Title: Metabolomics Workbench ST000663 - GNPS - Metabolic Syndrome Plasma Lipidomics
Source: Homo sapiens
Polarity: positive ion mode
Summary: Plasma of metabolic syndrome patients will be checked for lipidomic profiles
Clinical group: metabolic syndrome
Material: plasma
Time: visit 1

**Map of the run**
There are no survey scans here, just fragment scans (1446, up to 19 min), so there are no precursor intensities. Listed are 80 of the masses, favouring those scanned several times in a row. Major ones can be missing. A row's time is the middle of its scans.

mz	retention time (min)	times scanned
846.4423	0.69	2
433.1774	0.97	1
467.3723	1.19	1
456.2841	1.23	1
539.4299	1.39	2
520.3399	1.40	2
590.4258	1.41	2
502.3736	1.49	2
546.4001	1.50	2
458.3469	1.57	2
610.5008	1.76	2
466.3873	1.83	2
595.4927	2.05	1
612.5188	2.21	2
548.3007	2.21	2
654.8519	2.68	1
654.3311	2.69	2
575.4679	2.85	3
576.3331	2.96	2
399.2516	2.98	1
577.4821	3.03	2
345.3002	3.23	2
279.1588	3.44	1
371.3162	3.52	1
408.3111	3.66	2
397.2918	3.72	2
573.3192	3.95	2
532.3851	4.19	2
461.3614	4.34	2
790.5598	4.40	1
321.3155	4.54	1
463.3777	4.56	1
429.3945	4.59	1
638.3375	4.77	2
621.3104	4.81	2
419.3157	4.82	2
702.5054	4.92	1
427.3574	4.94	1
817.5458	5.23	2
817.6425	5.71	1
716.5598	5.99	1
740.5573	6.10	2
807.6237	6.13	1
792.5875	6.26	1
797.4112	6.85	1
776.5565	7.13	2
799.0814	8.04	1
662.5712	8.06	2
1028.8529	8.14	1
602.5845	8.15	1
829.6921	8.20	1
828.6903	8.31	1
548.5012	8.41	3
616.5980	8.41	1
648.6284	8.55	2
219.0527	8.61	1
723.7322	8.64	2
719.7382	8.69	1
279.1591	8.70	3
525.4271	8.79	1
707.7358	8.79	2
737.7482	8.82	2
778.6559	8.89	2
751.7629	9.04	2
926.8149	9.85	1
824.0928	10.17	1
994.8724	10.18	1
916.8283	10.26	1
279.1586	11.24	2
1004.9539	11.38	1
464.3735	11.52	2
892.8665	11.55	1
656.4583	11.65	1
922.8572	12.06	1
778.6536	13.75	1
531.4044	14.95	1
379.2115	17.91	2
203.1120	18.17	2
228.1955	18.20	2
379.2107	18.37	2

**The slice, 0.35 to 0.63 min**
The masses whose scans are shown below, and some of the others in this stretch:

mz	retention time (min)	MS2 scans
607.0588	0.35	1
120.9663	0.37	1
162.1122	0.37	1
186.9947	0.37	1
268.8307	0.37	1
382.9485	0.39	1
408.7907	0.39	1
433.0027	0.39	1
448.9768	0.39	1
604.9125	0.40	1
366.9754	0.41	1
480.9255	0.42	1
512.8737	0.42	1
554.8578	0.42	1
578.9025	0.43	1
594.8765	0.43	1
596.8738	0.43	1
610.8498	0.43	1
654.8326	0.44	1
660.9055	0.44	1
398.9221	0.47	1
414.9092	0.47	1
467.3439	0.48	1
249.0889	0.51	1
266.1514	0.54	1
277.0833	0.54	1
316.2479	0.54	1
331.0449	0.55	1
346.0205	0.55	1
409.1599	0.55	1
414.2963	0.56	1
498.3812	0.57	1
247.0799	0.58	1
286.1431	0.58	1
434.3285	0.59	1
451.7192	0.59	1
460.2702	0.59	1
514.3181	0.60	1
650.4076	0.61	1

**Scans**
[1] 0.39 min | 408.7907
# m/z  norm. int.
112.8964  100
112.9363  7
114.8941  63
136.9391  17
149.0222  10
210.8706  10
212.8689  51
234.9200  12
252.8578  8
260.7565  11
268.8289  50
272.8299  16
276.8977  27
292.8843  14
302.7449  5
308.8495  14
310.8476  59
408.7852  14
Likely inorganic or metal-containing ion.

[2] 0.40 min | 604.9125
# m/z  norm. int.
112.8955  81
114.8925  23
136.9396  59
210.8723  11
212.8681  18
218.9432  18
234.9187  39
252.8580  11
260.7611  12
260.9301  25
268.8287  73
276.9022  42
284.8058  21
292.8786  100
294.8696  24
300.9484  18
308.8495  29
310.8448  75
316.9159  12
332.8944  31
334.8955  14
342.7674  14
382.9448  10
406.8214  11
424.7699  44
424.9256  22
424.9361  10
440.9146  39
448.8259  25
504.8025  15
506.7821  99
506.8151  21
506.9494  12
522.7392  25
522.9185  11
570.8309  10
Likely inorganic or metal-containing ion.

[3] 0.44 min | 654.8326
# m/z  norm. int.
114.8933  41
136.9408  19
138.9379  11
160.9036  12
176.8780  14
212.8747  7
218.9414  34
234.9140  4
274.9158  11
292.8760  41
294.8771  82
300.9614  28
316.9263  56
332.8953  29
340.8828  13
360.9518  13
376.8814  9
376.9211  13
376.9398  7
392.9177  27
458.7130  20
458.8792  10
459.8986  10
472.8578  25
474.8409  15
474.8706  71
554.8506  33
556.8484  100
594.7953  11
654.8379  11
Likely inorganic or metal-containing ion.

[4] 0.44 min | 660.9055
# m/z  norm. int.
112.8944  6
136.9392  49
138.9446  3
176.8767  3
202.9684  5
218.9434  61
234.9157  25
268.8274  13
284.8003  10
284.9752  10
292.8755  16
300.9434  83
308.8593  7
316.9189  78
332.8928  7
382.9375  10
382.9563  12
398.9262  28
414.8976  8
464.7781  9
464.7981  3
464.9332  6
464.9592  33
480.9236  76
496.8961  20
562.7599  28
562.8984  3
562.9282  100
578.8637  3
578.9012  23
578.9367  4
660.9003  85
Likely inorganic or metal-containing ion.

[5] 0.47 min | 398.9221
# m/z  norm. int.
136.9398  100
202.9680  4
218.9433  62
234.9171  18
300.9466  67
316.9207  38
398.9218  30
Likely inorganic or metal-containing ion.

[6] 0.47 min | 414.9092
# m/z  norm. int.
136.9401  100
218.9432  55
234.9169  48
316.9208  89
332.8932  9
Likely inorganic or metal-containing ion.

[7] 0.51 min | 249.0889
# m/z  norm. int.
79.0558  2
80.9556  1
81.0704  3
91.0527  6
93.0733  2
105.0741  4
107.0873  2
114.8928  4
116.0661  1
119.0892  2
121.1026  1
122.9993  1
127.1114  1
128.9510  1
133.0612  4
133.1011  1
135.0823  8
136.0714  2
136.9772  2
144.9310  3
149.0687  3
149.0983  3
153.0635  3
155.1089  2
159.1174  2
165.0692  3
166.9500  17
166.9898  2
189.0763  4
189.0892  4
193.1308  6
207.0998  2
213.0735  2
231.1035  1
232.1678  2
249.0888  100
Low-mass fragments fit 81.0704 C6H9+.

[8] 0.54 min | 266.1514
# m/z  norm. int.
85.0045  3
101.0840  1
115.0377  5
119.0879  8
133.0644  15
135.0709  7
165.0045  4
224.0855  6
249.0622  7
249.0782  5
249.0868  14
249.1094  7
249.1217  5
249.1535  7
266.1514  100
Best ion formula, uncertain: C13H25KNO2+. This ion alone may not settle the call.

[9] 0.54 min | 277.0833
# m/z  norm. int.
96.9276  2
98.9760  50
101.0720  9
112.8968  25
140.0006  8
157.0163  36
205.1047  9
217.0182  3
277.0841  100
Best ion formula, uncertain: C13H18KO4+. This ion alone may not settle the call.

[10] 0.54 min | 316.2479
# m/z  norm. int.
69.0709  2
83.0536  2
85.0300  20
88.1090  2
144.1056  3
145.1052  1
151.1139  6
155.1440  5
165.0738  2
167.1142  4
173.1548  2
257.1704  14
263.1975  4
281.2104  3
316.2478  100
Ion formula C17H34NO4+; adduct and structure open.

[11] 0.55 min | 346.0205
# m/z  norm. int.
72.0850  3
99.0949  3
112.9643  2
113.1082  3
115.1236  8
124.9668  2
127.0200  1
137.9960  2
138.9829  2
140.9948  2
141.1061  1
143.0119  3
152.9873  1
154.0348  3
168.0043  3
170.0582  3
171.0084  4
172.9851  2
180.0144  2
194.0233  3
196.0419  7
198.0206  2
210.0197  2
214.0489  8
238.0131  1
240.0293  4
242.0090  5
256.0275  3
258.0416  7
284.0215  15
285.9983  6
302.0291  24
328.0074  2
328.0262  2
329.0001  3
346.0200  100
Likely metal adduct ion.

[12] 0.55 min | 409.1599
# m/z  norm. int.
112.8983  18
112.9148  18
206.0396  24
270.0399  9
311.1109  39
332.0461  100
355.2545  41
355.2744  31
Ion formula C22H26NaO6+; adduct and structure open. This ion alone may not settle the call.

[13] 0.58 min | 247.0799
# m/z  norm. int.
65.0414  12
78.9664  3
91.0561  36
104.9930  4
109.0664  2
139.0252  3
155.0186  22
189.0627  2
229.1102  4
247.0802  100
Best ion formula, uncertain: C14H15O2S+. This scan alone may not settle the call.

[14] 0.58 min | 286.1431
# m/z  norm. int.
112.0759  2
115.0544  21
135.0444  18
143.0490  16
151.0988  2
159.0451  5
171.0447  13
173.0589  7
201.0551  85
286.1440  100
[M+H]+, C17H19NO3, O=C(C=CC=Cc1ccc2c(c1)OCO2)N1CCCCC1, Piperine [level 2]. Compound class: Alkaloids and derivatives.
Peak assignments: 115.0544: C9H7+ loss of C8H13NO3; 135.0444: C8H7O2+ loss of C9H13NO; 143.0490: C10H7O+ loss of C7H13NO2; 159.0451: C10H7O2+ loss of C7H13NO; 171.0447: C11H7O2+ loss of C6H13NO; 201.0551: C12H9O3+ loss of C5H11N; 286.1440: C17H20NO3+ precursor

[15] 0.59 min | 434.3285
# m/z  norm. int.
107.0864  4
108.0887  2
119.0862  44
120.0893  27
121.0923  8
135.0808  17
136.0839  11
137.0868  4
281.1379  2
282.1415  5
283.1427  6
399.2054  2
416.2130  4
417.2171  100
Low-mass fragments fit 135.0808 C9H11O+, 119.0862 C9H11+.

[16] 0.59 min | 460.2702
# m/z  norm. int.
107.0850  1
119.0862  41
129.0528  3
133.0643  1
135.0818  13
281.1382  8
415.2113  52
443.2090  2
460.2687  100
Best ion formula, uncertain: C26H38NO6+.
Peak assignments: 119.0862: C9H11+; 281.1382: C15H21O5+ loss of C11H17NO; 415.2113: C24H31O6+ loss of C2H7N; 460.2687: C26H38NO6+ precursor

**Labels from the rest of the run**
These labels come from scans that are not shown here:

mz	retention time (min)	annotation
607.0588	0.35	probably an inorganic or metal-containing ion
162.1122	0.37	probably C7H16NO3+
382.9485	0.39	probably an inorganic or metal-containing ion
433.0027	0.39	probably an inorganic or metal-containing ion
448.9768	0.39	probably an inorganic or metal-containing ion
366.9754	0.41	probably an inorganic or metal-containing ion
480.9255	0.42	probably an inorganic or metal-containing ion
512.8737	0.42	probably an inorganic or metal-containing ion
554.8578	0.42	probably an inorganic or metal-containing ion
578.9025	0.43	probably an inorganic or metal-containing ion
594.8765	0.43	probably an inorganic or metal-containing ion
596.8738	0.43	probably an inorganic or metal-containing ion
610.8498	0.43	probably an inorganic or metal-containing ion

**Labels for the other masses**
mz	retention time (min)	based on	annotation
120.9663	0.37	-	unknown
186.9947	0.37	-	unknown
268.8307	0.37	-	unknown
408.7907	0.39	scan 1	probably an inorganic or metal-containing ion
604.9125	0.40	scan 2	probably an inorganic or metal-containing ion
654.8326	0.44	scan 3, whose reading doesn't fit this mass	unknown
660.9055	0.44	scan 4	probably an inorganic or metal-containing ion
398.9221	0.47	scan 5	probably an inorganic or metal-containing ion
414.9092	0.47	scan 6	probably an inorganic or metal-containing ion
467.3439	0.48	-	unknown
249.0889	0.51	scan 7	unknown
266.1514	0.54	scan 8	tentatively C13H25KNO2+
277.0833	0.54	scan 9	tentatively C13H18KO4+
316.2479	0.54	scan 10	probably C17H34NO4+
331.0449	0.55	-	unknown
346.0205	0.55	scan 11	probably a metal adduct ion
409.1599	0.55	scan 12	probably C22H26NaO6+
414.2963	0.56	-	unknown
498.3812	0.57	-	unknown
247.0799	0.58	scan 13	tentatively C14H15O2S+
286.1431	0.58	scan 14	putatively Piperine, C17H19NO3 [M+H]+
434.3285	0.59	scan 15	unknown
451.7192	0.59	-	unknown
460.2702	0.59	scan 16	tentatively C26H38NO6+
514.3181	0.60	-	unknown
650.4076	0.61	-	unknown